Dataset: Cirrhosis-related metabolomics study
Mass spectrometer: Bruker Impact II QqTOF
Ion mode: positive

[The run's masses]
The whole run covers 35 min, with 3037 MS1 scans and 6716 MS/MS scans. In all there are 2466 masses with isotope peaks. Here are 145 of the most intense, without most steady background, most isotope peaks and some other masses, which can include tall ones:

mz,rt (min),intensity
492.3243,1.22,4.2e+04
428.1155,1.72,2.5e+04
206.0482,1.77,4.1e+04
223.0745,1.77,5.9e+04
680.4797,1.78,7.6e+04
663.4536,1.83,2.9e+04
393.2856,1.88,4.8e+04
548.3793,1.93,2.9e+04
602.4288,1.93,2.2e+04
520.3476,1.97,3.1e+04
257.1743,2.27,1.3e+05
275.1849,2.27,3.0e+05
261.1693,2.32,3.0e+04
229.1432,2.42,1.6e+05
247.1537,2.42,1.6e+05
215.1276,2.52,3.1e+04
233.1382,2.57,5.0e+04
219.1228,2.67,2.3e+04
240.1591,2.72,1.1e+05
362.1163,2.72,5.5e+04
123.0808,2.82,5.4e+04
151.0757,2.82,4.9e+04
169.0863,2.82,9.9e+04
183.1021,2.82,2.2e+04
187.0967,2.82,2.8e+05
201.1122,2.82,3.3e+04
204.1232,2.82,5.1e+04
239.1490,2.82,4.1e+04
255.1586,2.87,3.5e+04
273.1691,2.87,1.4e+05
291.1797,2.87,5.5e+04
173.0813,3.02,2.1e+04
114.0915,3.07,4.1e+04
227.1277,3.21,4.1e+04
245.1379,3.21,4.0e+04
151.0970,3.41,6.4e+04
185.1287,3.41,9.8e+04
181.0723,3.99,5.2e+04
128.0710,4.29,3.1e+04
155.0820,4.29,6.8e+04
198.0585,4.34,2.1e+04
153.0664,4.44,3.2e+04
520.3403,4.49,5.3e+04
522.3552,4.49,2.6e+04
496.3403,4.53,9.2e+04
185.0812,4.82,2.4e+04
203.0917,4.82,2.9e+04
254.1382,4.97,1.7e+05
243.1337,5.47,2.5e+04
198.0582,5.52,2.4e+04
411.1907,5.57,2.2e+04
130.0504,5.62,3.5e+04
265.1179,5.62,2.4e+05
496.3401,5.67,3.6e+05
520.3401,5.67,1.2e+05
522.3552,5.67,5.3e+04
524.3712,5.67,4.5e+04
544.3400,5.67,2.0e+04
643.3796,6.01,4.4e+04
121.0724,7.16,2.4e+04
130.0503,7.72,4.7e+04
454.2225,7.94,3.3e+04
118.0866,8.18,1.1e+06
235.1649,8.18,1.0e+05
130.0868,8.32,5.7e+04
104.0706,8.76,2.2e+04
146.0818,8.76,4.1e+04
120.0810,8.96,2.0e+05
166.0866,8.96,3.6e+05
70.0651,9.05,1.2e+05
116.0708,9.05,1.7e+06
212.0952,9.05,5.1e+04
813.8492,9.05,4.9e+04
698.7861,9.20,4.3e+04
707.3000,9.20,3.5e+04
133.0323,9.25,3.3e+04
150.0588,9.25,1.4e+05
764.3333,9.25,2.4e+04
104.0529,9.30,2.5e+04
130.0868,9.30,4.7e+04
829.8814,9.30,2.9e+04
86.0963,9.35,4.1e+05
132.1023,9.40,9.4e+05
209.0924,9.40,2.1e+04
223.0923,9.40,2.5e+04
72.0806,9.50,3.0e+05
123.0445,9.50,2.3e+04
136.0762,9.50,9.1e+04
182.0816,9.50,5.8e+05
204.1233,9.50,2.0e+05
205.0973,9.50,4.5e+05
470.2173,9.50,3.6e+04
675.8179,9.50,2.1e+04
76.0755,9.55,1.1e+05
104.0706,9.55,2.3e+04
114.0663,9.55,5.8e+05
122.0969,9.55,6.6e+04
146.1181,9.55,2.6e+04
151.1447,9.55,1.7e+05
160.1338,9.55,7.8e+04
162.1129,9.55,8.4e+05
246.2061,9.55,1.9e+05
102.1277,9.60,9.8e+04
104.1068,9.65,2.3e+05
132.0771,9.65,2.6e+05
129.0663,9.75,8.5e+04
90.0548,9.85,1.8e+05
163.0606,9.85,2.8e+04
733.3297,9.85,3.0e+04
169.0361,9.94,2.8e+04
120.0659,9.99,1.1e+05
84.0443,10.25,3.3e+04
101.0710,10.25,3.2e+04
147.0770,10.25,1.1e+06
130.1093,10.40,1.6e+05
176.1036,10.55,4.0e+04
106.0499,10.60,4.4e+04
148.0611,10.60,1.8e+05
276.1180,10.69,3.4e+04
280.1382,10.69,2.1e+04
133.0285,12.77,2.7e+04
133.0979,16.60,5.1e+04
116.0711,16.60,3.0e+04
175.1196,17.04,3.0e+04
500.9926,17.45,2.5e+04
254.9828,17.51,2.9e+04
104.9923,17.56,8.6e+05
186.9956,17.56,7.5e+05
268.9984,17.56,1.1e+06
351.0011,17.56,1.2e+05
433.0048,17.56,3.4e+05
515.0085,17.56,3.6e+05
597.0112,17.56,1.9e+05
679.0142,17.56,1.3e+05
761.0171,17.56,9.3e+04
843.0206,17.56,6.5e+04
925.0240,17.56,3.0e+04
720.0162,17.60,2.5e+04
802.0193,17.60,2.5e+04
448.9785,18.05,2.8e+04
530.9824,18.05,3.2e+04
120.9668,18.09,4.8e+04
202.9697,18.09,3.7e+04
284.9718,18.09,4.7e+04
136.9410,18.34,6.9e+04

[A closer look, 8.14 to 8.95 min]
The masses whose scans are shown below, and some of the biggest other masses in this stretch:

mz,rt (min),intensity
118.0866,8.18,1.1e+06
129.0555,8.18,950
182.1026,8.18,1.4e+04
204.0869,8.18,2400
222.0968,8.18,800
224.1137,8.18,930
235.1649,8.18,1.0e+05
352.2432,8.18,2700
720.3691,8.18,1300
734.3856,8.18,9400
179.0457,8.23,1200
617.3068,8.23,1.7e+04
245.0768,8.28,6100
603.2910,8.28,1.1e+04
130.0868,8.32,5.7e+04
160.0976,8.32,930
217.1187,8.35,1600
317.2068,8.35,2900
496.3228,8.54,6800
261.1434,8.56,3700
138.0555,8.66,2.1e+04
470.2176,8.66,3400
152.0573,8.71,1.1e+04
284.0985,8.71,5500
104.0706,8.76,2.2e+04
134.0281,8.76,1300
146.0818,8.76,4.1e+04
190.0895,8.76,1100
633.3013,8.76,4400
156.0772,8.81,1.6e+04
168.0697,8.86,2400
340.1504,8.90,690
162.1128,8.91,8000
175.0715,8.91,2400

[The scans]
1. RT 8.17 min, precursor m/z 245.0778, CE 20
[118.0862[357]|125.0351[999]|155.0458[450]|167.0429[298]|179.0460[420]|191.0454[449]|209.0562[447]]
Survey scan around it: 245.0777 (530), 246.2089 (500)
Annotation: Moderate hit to Pseudouridine, OCC1OC(c2cnc(O)nc2O)C(O)C1O; C9H12N2O6 as [M+H]+. The formula is firmer than the structure.
Peaks: 209.0562 = C9H9N2O4+; 191.0454 = C9H7N2O3+; 179.0460 = C8H7N2O3+; 155.0458 = C6H7N2O3+; 125.0351 = C5H5N2O2+

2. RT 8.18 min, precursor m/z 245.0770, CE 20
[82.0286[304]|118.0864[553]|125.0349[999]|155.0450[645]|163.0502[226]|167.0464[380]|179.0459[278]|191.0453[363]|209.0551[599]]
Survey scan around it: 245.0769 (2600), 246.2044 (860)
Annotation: [M+H]+ of C9H12N2O6. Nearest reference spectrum Pseudouridine, OCC1OC(c2cnc(O)nc2O)C(O)C1O; the fit is partial, so an isomer is as likely.
Peaks: 209.0551 = C9H9N2O4+; 191.0453 = C9H7N2O3+; 179.0459 = C8H7N2O3+; 167.0464 = C7H7N2O3+; 163.0502 = C8H7N2O2+; 155.0450 = C6H7N2O3+; 125.0349 = C5H5N2O2+; 82.0286 = C4H4NO+

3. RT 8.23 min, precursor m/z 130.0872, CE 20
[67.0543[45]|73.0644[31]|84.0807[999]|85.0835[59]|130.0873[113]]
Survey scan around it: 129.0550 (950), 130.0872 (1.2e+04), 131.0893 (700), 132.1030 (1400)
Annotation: Likely formula C6H11NO2 ([M+H]+, ion C6H12NO2+). (p = 0.98).
Candidates for C6H11NO2 [M+H]+, with the chance of each: cycloleucine, NC1(C(=O)O)CCCC1, p=16%; Pipecolic acid, O=C(O)C1CCCCN1, p=6%; 4-Methyl-2-pyroolidine carboxylic acid, CC1CNC(C(=O)O)C1, p=6%; not listed, p=72%
Peaks: 130.0873 = C6H12NO2+ (precursor); 84.0807 = C5H10N+; 67.0543 = C5H7+

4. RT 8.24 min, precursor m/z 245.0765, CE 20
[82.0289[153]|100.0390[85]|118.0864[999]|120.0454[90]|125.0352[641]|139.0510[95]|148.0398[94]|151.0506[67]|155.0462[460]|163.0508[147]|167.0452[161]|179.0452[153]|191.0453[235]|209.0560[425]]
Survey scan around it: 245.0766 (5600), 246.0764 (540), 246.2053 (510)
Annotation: [M+H]+ of C9H12N2O6, probably Pseudouridine, O=c1[nH]cc(C2OC(CO)C(O)C2O)c(=O)[nH]1. (p = 0.74).
Candidates for C9H12N2O6 [M+H]+, with the chance of each: Pseudouridine, O=c1[nH]cc(C2OC(CO)C(O)C2O)c(=O)[nH]1, p=74%; 5-(3,4,5-trihydroxyoxan-2-yl)-1H-pyrimidine-2,4-dione, O=c1[nH]cc(C2OCC(O)C(O)C2O)c(=O)[nH]1, p=7%; O=c1[nH]cc(C2(O)CC(O)C(CO)O2)c(=O)[nH]1, p=7%; O=C1C=NC(C2OC(CO)C(O)C2O)C(=O)N1, p=4%; not listed, p=8%
Peaks: 209.0560 = C9H9N2O4+; 191.0453 = C9H7N2O3+; 179.0452 = C8H7N2O3+; 167.0452 = C7H7N2O3+; 163.0508 = C8H7N2O2+; 155.0462 = C6H7N2O3+; 151.0506 = C7H7N2O2+; 148.0398 = C8H6NO2+; 139.0510 = C6H7N2O2+; 125.0352 = C5H5N2O2+; 120.0454 = C7H6NO+; 100.0390 = C4H6NO2+; 82.0289 = C4H4NO+

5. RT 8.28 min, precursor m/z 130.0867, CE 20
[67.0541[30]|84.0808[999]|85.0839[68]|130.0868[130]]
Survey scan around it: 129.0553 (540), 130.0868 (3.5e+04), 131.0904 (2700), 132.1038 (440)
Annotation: Likely formula C6H11NO2 ([M+H]+, ion C6H12NO2+). (p = 0.99).
Peaks: 130.0868 = C6H12NO2+ (precursor); 84.0808 = C5H10N+

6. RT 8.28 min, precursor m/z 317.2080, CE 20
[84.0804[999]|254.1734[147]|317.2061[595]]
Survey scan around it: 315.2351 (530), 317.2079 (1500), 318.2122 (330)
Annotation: Ion formula probably C15H29N2O5+. A better scan would help confirm this. (p = 0.70).
Peaks: 317.2061 = C15H29N2O5+ (precursor); 254.1734 = C14H24NO3+; 84.0804 = C5H10N+

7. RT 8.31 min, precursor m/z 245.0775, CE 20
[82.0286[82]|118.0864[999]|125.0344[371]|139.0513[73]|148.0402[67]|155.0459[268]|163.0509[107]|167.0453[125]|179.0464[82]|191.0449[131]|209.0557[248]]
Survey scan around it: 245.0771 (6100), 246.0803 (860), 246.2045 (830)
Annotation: [M+H]+ of C9H12N2O6, probably Pseudouridine, O=c1[nH]cc(C2OC(CO)C(O)C2O)c(=O)[nH]1. (p = 0.74).
Candidates for C9H12N2O6 [M+H]+, with the chance of each: Pseudouridine, O=c1[nH]cc(C2OC(CO)C(O)C2O)c(=O)[nH]1, p=74%; 5-(3,4,5-trihydroxyoxan-2-yl)-1H-pyrimidine-2,4-dione, O=c1[nH]cc(C2OCC(O)C(O)C2O)c(=O)[nH]1, p=7%; O=c1[nH]cc(C2(O)CC(O)C(CO)O2)c(=O)[nH]1, p=7%; O=C1C=NC(C2OC(CO)C(O)C2O)C(=O)N1, p=4%; not listed, p=8%
Peaks: 209.0557 = C9H9N2O4+; 191.0449 = C9H7N2O3+; 179.0464 = C8H7N2O3+; 167.0453 = C7H7N2O3+; 163.0509 = C8H7N2O2+; 155.0459 = C6H7N2O3+; 148.0402 = C8H6NO2+; 139.0513 = C6H7N2O2+; 125.0344 = C5H5N2O2+; 82.0286 = C4H4NO+

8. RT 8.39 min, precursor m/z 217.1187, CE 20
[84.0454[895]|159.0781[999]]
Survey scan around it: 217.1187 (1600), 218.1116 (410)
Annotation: Likely formula C9H16N2O4 ([M+H]+, ion C9H17N2O4+). A better scan would help confirm this. (p = 0.88).
Candidates for C9H16N2O4 [M+H]+, with the chance of each: CC(=O)CCNC(CCC(N)=O)C(=O)O (in silico), p=11%; not listed, p=89%
Peaks: 159.0781 = C6H11N2O3+; 84.0454 = C4H6NO+

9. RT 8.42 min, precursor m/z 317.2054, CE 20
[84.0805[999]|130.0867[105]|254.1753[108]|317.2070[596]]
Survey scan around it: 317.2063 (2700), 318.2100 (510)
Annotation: Likely formula C15H28N2O5 ([M+H]+, ion C15H29N2O5+). (p = 1.00).
Candidates for C15H28N2O5 [M+H]+, with the chance of each: 9-[[(5S)-5-amino-5-carboxypentyl]amino]-9-oxononanoic acid, NC(CCCCNC(=O)CCCCCCCC(=O)O)C(=O)O, p=34%; 9-[[(1S)-5-amino-1-carboxypentyl]amino]-9-oxononanoic acid, NCCCCC(NC(=O)CCCCCCCC(=O)O)C(=O)O (in silico), p=13%; not listed, p=53%
Peaks: 317.2070 = C15H29N2O5+ (precursor); 254.1753 = C14H24NO3+; 130.0867 = C6H12NO2+; 84.0805 = C5H10N+

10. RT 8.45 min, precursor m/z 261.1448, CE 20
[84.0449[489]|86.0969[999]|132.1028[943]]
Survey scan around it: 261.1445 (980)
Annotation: Likely formula C11H20N2O5 ([M+H]+, ion C11H21N2O5+). (p = 1.00).
Candidates for C11H20N2O5 [M+H]+, with the chance of each: gamma-Glutamylleucine, CC(C)CC(NC(=O)CCC(N)C(=O)O)C(=O)O, p=19%; gamma-Glu-Ile, CCC(C)C(NC(=O)CCC(N)C(=O)O)C(=O)O, p=11%; Glu-Leu, CC(C)CC(NC(=O)C(N)CCC(=O)O)C(=O)O, p=9%; not listed, p=61%
Peaks: 132.1028 = C6H14NO2+; 86.0969 = C5H12N+; 84.0449 = C4H6NO+

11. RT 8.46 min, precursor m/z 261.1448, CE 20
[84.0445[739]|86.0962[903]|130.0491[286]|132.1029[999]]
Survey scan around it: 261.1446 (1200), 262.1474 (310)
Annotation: Likely formula C11H20N2O5 ([M+H]+, ion C11H21N2O5+). (p = 0.99).
Candidates for C11H20N2O5 [M+H]+, with the chance of each: gamma-Glutamylleucine, CC(C)CC(NC(=O)CCC(N)C(=O)O)C(=O)O, p=19%; gamma-Glu-Ile, CCC(C)C(NC(=O)CCC(N)C(=O)O)C(=O)O, p=11%; Glu-Leu, CC(C)CC(NC(=O)C(N)CCC(=O)O)C(=O)O, p=9%; not listed, p=61%
Peaks: 132.1029 = C6H14NO2+; 130.0491 = C5H8NO3+; 86.0962 = C5H12N+; 84.0445 = C4H6NO+

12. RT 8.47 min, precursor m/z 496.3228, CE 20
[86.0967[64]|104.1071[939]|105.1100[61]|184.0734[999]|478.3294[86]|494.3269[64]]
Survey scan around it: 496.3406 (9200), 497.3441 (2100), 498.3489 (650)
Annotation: Fragments with one fitting formula: 104.1071 C5H14NO+, 86.0967 C5H12N+.

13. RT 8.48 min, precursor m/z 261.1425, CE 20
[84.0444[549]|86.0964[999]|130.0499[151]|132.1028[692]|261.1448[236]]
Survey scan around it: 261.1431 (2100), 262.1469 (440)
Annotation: Tentatively gamma-Glutamylleucine, CC(C)CC(NC(=O)CCC(N)C(=O)O)C(=O)O or a related isomer (C11H20N2O5, [M+H]+). (p = 0.57).
Peaks: 261.1448 = C11H21N2O5+ (precursor); 132.1028 = C6H14NO2+; 130.0499 = C5H8NO3+; 86.0964 = C5H12N+; 84.0444 = C4H6NO+

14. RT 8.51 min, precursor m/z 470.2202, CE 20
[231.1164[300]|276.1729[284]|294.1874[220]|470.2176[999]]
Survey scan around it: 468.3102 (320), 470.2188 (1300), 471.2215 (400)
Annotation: Ion formula probably C26H32NO7+. (p = 0.72).
Peaks: 470.2176 = C26H32NO7+ (precursor); 294.1874 = C20H24NO+; 231.1164 = C18H15+

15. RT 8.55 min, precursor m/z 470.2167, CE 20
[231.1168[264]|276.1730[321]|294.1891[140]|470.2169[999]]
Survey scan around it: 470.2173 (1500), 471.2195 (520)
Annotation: Ion formula probably C26H32NO7+. (p = 0.72).
Peaks: 470.2169 = C26H32NO7+ (precursor); 231.1168 = C18H15+

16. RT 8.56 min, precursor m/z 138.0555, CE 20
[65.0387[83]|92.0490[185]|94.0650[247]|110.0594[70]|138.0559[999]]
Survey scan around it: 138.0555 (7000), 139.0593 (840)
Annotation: Ion formula C7H8NO2+; adduct and structure open. (p = 1.00).
Peaks: 138.0559 = C7H8NO2+ (precursor); 110.0594 = C6H8NO+; 94.0650 = C6H8N+; 92.0490 = C6H6N+; 65.0387 = C5H5+

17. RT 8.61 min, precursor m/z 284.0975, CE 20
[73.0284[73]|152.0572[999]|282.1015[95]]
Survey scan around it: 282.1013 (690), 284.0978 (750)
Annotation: Tentatively Guanosine, Nc1nc2c(ncn2C2OC(CO)C(O)C2O)c(=O)[nH]1 or a related isomer (C10H13N5O5, [M+H]+). A better scan would help confirm this. (p = 0.58).
Candidates for C10H13N5O5 [M+H]+, with the chance of each: Guanosine, Nc1nc2c(ncn2C2OC(CO)C(O)C2O)c(=O)[nH]1, p=12%; Crotonoside, Nc1nc(O)nc2c1ncn2C1OC(CO)C(O)C1O, p=5%; not listed, p=83%
Peaks: 152.0572 = C5H6N5O+; 73.0284 = C3H5O2+

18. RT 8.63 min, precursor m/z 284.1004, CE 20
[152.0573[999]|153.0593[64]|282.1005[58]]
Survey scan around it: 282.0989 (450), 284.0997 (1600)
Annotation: Tentatively Guanosine, Nc1nc2c(ncn2C2OC(CO)C(O)C2O)c(=O)[nH]1 or a related isomer (C10H13N5O5, [M+H]+). A better scan would help confirm this. (p = 0.58).
Candidates for C10H13N5O5 [M+H]+, with the chance of each: Guanosine, Nc1nc2c(ncn2C2OC(CO)C(O)C2O)c(=O)[nH]1, p=12%; Crotonoside, Nc1nc(O)nc2c1ncn2C1OC(CO)C(O)C1O, p=5%; not listed, p=83%
Peaks: 152.0573 = C5H6N5O+

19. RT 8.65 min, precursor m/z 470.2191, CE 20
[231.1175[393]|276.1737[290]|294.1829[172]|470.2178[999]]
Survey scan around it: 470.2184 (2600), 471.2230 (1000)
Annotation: Ion formula probably C26H32NO7+. (p = 0.72).
Peaks: 470.2178 = C26H32NO7+ (precursor); 276.1737 = C20H22N+; 231.1175 = C18H15+

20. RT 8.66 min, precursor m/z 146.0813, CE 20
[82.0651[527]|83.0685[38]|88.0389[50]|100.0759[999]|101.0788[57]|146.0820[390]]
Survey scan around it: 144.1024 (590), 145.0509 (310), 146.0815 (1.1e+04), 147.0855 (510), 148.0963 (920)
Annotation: Likely formula C6H11NO3 ([M+H]+, ion C6H12NO3+). (p = 0.99).
Candidates for C6H11NO3 [M+H]+, with the chance of each: CN1CC(O)CC1C(=O)O, p=30%; O=C(O)C1CCC(O)CN1, p=9%; not listed, p=61%
Peaks: 146.0820 = C6H12NO3+ (precursor); 100.0759 = C5H10NO+; 88.0389 = C3H6NO2+; 82.0651 = C5H8N+

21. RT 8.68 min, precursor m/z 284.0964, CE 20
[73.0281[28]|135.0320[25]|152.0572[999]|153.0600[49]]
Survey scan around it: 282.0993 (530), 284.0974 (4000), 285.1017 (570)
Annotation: Tentatively Guanosine, Nc1nc2c(ncn2C2OC(CO)C(O)C2O)c(=O)[nH]1 or a related isomer (C10H13N5O5, [M+H]+). (p = 0.62).
Candidates for C10H13N5O5 [M+H]+, with the chance of each: Guanosine, Nc1nc2c(ncn2C2OC(CO)C(O)C2O)c(=O)[nH]1, p=13%; Crotonoside, Nc1nc(O)nc2c1ncn2C1OC(CO)C(O)C1O, p=5%; not listed, p=82%
Peaks: 152.0572 = C5H6N5O+

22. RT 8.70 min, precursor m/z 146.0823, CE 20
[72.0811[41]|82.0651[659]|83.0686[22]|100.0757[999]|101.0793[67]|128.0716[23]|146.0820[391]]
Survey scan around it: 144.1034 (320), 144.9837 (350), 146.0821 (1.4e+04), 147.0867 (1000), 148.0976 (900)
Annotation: Likely formula C6H11NO3 ([M+H]+, ion C6H12NO3+). (p = 0.99). Likely class: Carboxylic acids and derivatives.
Candidates for C6H11NO3 [M+H]+, with the chance of each: CN1CC(O)CC1C(=O)O, p=30%; O=C(O)C1CCC(O)CN1, p=9%; not listed, p=61%
Peaks: 146.0820 = C6H12NO3+ (precursor); 100.0757 = C5H10NO+; 82.0651 = C5H8N+; 72.0811 = C4H10N+

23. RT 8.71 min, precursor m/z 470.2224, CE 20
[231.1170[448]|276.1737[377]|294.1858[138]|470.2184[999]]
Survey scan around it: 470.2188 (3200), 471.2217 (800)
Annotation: Ion formula probably C26H32NO7+. (p = 0.72).
Peaks: 470.2184 = C26H32NO7+ (precursor); 294.1858 = C20H24NO+; 276.1737 = C20H22N+; 231.1170 = C18H15+

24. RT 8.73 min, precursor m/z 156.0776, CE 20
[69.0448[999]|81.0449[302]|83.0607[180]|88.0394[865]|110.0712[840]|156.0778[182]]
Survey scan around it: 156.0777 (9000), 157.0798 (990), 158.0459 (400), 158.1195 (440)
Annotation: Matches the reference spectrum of 3-(1-Pyrazolyl)-alanine. Formula C6H9N3O2, ion [M+H]+, structure NC(Cn1cccn1)C(=O)O. Stereochemistry is not determined.
Peaks: 156.0778 = C6H10N3O2+ (precursor); 110.0712 = C5H8N3+; 88.0394 = C3H6NO2+; 83.0607 = C4H7N2+ (*Cn1cccn1); 81.0449 = C4H5N2+ (*Cn1cccn1); 69.0448 = C3H5N2+

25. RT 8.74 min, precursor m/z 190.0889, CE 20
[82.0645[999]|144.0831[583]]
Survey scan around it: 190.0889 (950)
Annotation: Likely formula C8H15NO2S ([M+H]+, ion C8H16NO2S+). (p = 0.73).
Peaks: 144.0831 = C7H14NS+; 82.0645 = C5H8N+

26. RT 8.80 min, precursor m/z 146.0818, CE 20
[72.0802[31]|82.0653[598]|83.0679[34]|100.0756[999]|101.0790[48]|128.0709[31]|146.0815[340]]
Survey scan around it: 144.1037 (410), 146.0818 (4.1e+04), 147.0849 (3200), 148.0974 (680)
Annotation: Likely formula C6H11NO3 ([M+H]+, ion C6H12NO3+). (p = 0.99).
Candidates for C6H11NO3 [M+H]+, with the chance of each: CN1CC(O)CC1C(=O)O, p=30%; O=C(O)C1CCC(O)CN1, p=9%; not listed, p=61%
Peaks: 146.0815 = C6H12NO3+ (precursor); 100.0756 = C5H10NO+; 82.0653 = C5H8N+

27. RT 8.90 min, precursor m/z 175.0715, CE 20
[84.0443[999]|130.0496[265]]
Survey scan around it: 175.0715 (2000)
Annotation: Likely formula C6H10N2O4 ([M+H]+, ion C6H11N2O4+). (p = 0.91).
Peaks: 130.0496 = C5H8NO3+; 84.0443 = C4H6NO+

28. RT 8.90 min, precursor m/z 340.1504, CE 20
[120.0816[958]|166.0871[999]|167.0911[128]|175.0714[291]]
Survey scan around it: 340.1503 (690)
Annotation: Ion formula probably C15H22N3O6+. (p = 0.90). Likely class: Carboxylic acids and derivatives.
Peaks: 175.0714 = C6H11N2O4+; 166.0871 = C9H12NO2+; 120.0816 = C8H10N+

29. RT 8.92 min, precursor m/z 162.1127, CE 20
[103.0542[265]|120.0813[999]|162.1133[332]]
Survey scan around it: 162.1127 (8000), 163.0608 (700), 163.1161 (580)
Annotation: Ion formula probably C7H16NO3+. Another ion of the same compound would help confirm this. Much of the strong signal is not assigned to this ion.

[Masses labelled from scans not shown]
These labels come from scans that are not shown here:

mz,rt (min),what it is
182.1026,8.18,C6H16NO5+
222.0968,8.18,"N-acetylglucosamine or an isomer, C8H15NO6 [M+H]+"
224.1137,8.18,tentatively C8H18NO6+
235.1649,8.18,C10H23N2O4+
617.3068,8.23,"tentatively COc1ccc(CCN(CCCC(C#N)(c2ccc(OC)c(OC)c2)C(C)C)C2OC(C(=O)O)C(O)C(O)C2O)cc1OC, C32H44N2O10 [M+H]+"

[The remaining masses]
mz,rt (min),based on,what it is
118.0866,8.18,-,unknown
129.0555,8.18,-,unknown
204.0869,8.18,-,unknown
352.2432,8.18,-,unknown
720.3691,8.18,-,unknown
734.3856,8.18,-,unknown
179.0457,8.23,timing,probably an in-source fragment of the molecule that gives 245.0768 (likely Pseudouridine)
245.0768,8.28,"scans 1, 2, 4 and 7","likely Pseudouridine, C9H12N2O6 [M+H]+"
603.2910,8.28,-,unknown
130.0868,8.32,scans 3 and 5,probably C6H11NO2 [M+H]+
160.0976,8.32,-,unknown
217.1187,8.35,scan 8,probably C9H16N2O4 [M+H]+
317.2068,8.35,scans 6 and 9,probably C15H28N2O5 [M+H]+
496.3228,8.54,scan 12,unknown
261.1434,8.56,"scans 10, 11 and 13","tentatively gamma-Glutamylleucine or an isomer, C11H20N2O5 [M+H]+"
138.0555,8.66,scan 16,C7H8NO2+
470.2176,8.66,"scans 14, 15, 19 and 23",tentatively C26H32NO7+
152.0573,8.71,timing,probably an in-source fragment of the molecule that gives 284.0985 (tentatively Guanosine or an isomer)
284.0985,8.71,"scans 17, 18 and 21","tentatively Guanosine or an isomer, C10H13N5O5 [M+H]+"
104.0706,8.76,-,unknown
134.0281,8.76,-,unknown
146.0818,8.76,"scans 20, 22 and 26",probably C6H11NO3 [M+H]+
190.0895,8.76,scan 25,probably C8H15NO2S [M+H]+
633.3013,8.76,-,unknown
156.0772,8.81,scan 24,"putatively 3-(1-Pyrazolyl)-alanine, C6H9N3O2 [M+H]+"
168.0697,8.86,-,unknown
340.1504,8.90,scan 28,tentatively C15H22N3O6+
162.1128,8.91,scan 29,tentatively C7H16NO3+ (the spectrum may be mixed)
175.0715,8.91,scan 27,probably C6H10N2O4 [M+H]+

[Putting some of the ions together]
- At 8.28 min, 2 masses probably come from one molecule, likely Pseudouridine (C9H12N2O6): 245.0768 [M+H]+ and 179.0457 fragment.
- At 8.71 min, 2 masses probably come from one molecule, tentatively Guanosine or an isomer (C10H13N5O5): 284.0985 [M+H]+ and 152.0573 fragment.